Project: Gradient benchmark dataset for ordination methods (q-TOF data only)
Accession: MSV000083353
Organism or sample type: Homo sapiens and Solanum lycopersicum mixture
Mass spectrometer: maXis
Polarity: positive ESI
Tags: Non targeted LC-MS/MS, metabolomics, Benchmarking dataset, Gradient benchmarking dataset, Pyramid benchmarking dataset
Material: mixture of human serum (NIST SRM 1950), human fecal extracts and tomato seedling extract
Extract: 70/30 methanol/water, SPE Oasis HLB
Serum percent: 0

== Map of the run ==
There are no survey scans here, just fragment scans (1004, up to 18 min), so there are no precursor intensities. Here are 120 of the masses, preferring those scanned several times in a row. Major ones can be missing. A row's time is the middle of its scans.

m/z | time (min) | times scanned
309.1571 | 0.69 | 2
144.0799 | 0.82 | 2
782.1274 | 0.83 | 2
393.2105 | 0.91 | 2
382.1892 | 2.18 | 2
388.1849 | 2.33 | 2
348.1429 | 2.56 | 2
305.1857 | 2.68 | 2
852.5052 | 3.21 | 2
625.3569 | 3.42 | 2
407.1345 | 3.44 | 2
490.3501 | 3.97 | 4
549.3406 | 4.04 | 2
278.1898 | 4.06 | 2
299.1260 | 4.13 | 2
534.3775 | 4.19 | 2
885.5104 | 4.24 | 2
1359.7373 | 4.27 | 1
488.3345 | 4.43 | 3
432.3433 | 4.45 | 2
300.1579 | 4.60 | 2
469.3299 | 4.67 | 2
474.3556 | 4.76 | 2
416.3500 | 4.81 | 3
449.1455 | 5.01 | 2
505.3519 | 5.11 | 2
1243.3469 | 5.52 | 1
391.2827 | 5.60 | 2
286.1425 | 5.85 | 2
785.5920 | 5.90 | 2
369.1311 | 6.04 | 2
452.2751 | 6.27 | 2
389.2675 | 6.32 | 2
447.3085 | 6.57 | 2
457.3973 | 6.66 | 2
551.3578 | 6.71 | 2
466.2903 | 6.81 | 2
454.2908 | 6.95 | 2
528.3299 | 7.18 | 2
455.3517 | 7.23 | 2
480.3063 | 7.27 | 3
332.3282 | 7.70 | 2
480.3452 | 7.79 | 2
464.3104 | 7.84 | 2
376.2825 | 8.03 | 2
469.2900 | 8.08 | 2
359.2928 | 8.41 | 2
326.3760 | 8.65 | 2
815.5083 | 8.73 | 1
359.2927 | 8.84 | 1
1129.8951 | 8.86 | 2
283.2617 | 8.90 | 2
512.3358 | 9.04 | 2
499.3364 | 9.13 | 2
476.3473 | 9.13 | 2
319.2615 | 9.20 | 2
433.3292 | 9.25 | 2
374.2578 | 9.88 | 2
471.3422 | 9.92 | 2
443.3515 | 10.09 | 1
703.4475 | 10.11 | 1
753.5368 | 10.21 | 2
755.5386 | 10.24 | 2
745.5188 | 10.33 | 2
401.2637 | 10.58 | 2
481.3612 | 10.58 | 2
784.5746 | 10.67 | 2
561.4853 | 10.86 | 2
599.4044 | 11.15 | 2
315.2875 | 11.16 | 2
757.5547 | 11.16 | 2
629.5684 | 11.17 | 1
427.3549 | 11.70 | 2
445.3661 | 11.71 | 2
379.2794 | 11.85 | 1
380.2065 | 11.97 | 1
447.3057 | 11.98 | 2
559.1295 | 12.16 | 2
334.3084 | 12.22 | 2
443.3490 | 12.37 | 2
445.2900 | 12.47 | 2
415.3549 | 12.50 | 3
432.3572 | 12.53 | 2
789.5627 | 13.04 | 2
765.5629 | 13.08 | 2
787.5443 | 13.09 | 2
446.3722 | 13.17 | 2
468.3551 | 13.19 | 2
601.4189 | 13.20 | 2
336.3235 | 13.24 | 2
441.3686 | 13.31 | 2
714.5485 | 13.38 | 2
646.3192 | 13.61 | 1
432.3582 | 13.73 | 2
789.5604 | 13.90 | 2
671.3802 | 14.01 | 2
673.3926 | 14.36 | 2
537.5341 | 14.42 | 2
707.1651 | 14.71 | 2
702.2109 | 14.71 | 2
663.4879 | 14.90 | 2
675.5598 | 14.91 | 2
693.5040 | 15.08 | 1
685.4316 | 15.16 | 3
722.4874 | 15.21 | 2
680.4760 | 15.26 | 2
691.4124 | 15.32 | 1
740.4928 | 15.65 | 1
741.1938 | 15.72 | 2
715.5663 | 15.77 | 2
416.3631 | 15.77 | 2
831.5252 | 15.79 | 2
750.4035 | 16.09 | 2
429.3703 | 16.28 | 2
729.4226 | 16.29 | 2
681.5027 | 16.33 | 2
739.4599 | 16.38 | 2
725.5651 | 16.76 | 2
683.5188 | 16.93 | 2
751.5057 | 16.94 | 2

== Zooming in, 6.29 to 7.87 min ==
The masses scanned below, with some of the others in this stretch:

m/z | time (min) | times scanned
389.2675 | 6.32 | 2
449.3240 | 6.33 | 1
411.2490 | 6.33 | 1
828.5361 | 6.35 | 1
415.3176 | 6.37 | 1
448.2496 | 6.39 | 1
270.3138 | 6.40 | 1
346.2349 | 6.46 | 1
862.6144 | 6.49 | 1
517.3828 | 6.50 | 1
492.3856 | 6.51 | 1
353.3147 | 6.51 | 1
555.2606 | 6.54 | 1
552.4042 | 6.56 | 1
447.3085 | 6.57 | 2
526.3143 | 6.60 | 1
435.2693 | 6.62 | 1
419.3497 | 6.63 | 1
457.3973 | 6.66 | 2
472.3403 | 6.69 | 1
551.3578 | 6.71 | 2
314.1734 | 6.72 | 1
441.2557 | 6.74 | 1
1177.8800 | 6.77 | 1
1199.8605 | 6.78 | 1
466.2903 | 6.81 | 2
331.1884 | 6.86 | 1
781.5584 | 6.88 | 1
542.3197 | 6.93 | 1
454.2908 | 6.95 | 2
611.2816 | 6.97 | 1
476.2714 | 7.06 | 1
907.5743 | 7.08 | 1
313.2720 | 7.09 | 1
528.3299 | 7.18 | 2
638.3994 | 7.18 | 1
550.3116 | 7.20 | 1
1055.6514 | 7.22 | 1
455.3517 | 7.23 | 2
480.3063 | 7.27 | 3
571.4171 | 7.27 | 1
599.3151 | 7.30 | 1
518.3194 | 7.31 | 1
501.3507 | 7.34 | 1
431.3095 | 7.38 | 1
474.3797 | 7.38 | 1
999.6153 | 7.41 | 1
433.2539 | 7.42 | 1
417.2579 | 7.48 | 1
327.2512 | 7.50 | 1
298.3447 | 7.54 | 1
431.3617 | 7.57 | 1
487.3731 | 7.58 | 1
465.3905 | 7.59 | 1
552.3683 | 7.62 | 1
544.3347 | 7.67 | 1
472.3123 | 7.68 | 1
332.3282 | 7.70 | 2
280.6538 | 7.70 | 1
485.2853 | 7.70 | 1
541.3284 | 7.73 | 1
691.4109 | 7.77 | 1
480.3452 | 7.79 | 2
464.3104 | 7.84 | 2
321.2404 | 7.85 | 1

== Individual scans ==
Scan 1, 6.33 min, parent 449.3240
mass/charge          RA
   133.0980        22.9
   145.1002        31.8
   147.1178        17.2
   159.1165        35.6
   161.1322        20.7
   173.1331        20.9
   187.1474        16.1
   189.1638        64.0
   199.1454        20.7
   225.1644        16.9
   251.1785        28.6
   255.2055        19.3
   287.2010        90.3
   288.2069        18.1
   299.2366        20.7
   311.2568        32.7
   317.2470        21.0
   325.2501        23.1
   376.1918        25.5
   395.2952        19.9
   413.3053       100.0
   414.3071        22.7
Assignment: C27H45O5+; most likely C27H44O5 as [M+H]+. No structure assigned.

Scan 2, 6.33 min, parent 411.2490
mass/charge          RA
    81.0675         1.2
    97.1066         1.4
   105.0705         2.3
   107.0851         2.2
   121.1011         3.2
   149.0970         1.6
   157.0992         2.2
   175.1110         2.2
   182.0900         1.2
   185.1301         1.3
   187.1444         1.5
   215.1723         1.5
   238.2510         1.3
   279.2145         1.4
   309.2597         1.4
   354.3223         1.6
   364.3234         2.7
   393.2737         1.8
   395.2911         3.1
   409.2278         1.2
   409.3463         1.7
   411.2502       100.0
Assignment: Best ion formula, uncertain: C24H36NaO4+.

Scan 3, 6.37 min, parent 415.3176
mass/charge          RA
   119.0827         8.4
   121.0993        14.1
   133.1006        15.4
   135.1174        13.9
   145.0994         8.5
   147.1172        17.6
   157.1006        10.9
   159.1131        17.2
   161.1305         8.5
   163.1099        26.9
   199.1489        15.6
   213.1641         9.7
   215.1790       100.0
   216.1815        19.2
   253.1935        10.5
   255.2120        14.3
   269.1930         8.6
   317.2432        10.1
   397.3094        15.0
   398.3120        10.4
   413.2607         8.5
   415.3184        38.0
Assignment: Best ion formula, uncertain: C27H43O3+. This ion alone may not settle the call.

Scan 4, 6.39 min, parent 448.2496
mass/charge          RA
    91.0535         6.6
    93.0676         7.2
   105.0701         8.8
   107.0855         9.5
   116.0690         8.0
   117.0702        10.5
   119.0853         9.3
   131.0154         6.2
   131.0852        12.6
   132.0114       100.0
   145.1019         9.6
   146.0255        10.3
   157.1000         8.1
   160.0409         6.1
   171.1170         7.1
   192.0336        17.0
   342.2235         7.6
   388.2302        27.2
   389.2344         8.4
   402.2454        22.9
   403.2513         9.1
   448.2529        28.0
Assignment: Neutral losses: CH2O2 to 402.2454, C2H4O2 to 388.2302. By mass alone: 131.0852 C10H11+, 119.0853 C9H11+, 117.0702 C9H9+, 107.0855 C8H11+, 105.0701 C8H9+.

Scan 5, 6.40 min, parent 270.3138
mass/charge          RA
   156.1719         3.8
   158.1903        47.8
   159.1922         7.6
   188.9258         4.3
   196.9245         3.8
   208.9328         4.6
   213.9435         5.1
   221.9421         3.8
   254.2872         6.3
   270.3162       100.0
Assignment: Composition C18H40N+; not identified further. A better scan would help confirm this.

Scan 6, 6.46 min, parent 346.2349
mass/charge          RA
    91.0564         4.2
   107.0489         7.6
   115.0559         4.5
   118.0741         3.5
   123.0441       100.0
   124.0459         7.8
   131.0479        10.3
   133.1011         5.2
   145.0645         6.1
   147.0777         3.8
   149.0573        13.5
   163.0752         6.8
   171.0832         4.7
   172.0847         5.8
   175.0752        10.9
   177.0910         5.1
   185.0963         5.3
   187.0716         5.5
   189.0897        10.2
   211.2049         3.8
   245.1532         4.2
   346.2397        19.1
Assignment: Composition C21H32NO3+; not identified further. A better scan would help confirm this.

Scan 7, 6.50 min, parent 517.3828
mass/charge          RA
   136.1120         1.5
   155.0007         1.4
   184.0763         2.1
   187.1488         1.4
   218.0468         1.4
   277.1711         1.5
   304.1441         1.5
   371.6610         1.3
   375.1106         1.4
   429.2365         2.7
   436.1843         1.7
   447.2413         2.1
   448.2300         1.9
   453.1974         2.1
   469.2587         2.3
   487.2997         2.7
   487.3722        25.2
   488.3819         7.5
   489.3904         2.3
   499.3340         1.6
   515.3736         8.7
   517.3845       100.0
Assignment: Neutral losses: CH2O to 487.3722. By mass alone: 136.1120 C9H14N+.

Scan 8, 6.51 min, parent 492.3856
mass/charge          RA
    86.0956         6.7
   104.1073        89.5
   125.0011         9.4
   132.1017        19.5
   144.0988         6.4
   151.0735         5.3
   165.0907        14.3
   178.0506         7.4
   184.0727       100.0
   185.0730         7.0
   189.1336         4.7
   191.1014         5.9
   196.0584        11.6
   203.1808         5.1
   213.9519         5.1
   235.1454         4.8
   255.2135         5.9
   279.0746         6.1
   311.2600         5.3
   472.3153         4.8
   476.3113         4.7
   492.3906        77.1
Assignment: By mass alone: 132.1017 C6H14NO2+, 104.1073 C5H14NO+, 86.0956 C5H12N+.

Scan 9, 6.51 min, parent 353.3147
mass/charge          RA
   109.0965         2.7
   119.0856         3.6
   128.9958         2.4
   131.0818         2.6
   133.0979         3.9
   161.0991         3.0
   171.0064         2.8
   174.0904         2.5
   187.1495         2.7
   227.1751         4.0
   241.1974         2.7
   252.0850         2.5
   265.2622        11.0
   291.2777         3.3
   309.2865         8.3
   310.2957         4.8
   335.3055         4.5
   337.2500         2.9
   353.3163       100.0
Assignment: Best ion formula, uncertain: C21H41N2O2+.

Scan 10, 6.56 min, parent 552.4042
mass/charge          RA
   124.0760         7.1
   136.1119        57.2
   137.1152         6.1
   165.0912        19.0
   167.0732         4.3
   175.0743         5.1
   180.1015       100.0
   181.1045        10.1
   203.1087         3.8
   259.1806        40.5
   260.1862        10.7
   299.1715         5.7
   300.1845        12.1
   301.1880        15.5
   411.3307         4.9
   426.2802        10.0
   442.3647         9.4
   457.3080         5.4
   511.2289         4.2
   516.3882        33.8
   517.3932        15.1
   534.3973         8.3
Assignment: By mass alone: 165.0912 C10H13O2+, 136.1119 C9H14N+, 124.0760 C7H10NO+.

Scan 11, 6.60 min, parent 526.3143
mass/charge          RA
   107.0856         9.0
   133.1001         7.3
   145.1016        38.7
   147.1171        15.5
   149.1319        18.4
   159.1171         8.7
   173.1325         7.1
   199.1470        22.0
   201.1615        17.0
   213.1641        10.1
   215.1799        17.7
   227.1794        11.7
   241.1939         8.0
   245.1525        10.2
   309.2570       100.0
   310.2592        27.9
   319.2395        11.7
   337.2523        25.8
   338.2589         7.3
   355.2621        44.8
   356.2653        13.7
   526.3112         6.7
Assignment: By mass alone: 173.1325 C13H17+, 159.1171 C12H15+, 149.1319 C11H17+, 147.1171 C11H15+, 107.0856 C8H11+.

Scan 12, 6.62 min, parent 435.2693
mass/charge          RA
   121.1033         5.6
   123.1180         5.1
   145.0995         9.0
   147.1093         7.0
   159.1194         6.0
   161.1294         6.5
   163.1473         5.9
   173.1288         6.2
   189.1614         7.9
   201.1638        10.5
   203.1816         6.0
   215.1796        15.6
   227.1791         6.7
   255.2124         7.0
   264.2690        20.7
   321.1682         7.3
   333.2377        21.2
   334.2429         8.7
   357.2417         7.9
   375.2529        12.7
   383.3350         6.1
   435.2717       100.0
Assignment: Best ion formula, uncertain: C23H40NaO6+. A better scan would help confirm this.

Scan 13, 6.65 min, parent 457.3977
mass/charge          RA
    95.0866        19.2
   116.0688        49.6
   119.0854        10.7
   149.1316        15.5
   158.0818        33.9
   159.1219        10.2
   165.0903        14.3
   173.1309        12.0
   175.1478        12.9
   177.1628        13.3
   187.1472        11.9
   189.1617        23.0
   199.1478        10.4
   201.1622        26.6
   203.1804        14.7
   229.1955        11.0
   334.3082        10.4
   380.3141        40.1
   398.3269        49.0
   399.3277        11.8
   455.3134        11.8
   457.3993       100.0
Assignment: Neutral losses: C3H9N to 398.3269. By mass alone: 149.1316 C11H17+, 119.0854 C9H11+.

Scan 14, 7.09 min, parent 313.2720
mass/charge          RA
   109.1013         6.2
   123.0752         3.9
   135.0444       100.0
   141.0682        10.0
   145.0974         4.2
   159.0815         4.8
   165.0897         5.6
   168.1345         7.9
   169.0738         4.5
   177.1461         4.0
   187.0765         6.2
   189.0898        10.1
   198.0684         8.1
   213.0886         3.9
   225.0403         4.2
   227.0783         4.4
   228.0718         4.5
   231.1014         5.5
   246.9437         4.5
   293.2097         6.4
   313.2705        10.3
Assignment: Best ion formula, uncertain: C19H37O3+. Possibly formed in the source.

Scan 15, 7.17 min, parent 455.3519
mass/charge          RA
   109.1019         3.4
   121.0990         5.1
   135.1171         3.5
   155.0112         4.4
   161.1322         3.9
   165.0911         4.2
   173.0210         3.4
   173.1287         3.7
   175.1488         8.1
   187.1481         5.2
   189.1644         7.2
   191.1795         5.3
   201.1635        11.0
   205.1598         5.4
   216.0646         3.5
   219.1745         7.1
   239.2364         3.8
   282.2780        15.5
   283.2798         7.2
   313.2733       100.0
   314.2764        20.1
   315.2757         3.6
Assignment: Composition C30H47O3+; not identified further. A better scan would help confirm this.

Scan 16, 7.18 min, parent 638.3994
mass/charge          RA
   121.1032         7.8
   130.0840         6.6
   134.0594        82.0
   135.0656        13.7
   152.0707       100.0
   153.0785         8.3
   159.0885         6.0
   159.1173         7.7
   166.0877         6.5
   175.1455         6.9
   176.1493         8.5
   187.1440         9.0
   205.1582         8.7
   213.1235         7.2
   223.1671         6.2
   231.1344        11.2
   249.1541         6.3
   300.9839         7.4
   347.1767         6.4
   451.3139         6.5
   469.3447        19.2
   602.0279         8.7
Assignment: Best ion formula, uncertain: C38H56NO7+. A better scan would help confirm this.
Chance of each structure for C38H55NO7 [M+H]+:
  CNc1ccccc1C(=O)OC1CC2(C)C(O)CC3(C)C4(C)CCC5C(C)(CO)C(O)CCC5(C)C4CC4OC43C2CC1(C)C=O (0.10)
  CNc1ccccc1C(=O)OC1CC2(C)C(O)CC3(C)C(C(=O)CC4C5(C)CCC(O)C(C)(CO)C5CCC43C)C2CC1(C)C=O (0.08)
  other (0.82)

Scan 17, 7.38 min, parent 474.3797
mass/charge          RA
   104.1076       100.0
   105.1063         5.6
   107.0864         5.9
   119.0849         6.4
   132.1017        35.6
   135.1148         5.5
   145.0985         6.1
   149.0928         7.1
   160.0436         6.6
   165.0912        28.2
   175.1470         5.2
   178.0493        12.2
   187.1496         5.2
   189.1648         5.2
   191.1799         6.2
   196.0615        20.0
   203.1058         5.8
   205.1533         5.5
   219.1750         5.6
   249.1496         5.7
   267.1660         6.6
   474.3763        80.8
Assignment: By mass alone: 165.0912 C10H13O2+, 132.1017 C6H14NO2+, 119.0849 C9H11+.

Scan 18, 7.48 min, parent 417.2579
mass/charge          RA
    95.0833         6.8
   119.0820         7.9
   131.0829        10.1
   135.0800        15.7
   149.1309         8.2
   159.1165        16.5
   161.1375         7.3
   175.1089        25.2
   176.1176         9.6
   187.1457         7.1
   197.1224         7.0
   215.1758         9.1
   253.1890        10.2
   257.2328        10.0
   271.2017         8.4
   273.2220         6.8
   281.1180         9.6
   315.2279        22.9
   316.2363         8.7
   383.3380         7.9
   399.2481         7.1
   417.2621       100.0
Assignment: Best ion formula, uncertain: C23H38NaO5+. A better scan would help confirm this.

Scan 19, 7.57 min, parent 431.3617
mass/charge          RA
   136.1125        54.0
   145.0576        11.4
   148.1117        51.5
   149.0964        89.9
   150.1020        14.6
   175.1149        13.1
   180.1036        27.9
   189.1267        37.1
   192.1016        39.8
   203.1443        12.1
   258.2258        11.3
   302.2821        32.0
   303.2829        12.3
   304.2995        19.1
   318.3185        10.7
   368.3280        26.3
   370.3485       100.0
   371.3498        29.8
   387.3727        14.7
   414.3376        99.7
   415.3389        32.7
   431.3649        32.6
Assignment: Composition C27H47N2O2+; not identified further.

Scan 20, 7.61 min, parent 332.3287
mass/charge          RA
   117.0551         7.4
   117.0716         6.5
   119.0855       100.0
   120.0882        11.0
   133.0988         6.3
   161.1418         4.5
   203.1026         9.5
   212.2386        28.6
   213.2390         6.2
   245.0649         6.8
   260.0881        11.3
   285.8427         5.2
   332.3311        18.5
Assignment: Tentatively dodecyl-[(4-ethylphenyl)methyl]-dimethylazanium, CCCCCCCCCCCC[N+](C)(C)Cc1ccc(CC)cc1 or a related isomer (C23H42N, [M]+). A better scan would help confirm this.

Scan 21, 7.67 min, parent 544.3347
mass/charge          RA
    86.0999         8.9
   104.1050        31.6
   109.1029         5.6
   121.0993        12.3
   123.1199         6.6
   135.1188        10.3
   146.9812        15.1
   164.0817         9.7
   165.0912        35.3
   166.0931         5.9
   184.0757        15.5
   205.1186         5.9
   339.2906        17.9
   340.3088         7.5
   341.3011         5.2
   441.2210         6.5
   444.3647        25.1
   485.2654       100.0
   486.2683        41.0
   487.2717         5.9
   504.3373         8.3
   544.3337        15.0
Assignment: Composition C26H52NNaO7P+; not identified further.

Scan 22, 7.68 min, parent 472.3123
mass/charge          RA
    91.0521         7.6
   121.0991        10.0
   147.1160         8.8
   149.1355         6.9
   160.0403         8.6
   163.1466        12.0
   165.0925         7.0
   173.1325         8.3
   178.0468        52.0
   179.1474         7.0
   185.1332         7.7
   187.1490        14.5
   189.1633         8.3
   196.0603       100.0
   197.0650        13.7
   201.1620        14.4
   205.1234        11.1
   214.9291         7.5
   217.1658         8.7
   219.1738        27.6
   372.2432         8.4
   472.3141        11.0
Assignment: By mass alone: 173.1325 C13H17+, 147.1160 C11H15+.

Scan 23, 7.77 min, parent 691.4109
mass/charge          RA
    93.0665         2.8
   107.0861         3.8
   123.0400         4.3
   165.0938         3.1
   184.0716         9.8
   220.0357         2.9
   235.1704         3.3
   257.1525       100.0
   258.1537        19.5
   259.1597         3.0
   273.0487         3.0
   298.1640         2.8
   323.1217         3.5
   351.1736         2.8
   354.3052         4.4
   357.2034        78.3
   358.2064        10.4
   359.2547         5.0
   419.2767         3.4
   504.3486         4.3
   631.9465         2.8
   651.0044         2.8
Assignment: Best ion formula, uncertain: C40H60NaO8+. Likely class: Prenol lipids.

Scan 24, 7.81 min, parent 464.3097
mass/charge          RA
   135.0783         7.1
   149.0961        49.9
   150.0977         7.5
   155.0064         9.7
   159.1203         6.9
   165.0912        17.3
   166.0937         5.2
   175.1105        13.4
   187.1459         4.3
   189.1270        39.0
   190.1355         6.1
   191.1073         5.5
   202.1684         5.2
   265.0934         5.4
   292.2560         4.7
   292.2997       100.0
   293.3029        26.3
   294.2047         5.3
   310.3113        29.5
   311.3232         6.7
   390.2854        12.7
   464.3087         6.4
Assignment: Tentatively the lipid LPE O-18:2 (C23H46NO6P, [M+H]+). A better scan would help confirm this.

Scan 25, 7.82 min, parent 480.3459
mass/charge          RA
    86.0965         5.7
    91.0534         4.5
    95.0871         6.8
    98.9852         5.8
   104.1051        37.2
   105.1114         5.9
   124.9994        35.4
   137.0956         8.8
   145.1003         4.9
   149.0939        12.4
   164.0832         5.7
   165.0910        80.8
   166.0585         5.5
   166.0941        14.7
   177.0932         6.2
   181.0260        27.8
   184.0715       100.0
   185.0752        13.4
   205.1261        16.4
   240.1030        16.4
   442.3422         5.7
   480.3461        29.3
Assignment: By mass alone: 165.0910 C10H13O2+, 137.0956 C9H13O+, 86.0965 C5H12N+.

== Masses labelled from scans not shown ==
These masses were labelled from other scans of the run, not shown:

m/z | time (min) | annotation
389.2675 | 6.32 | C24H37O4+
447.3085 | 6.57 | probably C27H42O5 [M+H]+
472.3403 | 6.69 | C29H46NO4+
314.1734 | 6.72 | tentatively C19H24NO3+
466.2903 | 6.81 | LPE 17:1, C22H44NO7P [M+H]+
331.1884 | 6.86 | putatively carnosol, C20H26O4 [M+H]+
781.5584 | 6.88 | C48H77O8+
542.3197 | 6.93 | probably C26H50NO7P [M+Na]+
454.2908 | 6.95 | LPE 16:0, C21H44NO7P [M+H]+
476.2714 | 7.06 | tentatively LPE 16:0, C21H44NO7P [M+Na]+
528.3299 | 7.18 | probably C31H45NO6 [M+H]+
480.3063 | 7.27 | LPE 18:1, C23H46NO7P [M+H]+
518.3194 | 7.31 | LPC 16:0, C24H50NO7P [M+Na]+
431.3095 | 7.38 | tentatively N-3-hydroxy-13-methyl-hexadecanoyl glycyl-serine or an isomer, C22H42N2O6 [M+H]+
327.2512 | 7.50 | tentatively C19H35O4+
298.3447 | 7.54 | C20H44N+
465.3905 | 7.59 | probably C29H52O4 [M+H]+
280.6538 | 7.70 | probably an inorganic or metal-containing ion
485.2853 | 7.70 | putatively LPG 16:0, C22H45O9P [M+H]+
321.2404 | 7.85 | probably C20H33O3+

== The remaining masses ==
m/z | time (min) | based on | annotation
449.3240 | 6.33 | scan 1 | probably C27H44O5 [M+H]+
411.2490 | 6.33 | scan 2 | tentatively C24H36NaO4+
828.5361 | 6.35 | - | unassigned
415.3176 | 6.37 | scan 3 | tentatively C27H43O3+
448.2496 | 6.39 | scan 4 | unassigned
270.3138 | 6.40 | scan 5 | probably C18H40N+
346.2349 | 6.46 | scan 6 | probably C21H32NO3+
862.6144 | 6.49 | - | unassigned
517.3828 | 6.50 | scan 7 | unassigned
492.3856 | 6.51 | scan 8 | unassigned
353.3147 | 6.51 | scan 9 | tentatively C21H41N2O2+
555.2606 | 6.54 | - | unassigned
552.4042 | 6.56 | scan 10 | unassigned
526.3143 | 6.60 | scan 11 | unassigned
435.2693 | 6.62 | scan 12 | tentatively C23H40NaO6+
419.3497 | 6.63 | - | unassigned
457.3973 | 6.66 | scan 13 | unassigned
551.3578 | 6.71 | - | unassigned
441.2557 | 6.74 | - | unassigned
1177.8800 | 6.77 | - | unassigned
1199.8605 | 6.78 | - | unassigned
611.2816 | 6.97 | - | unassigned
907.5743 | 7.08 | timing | probably [2M+H]+ of the molecule that gives 476.2714 (tentatively LPE 16:0)
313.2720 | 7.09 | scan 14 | tentatively C19H37O3+
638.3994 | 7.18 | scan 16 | tentatively C38H56NO7+
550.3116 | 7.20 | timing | probably [M+Na]+ of the molecule that gives 528.3299 (C31H45NO6)
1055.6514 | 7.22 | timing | probably [2M+H]+ of the molecule that gives 528.3299 (C31H45NO6)
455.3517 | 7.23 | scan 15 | probably C30H47O3+
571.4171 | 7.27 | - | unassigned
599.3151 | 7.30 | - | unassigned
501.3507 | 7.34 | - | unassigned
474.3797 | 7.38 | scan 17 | unassigned
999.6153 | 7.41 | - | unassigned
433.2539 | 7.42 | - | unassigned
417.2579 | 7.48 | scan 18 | tentatively C23H38NaO5+
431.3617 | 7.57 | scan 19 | probably C27H47N2O2+
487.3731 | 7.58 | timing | probably [M+Na]+ of the molecule that gives 465.3905 (C29H52O4)
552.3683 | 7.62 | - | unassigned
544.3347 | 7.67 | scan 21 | probably C26H52NNaO7P+
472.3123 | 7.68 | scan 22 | unassigned
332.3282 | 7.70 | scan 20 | tentatively dodecyl-[(4-ethylphenyl)methyl]-dimethylazanium or an isomer, C23H42N [M]+, usually a lab contaminant
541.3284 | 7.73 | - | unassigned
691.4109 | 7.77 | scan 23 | tentatively C40H60NaO8+
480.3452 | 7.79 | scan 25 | unassigned
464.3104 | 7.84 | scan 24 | tentatively LPE O-18:2, C23H46NO6P [M+H]+

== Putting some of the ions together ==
- At 7.06 min, 2 masses probably come from one molecule, tentatively LPE 16:0 (C21H44NO7P): 476.2714 [M+Na]+ and 907.5743 [2M+H]+.
- At 7.18 min, 3 masses probably come from one molecule, C31H45NO6: 528.3299 [M+H]+, 550.3116 [M+Na]+ and 1055.6514 [2M+H]+.
- At 7.59 min, 2 masses probably come from one molecule, C29H52O4: 465.3905 [M+H]+ and 487.3731 [M+Na]+.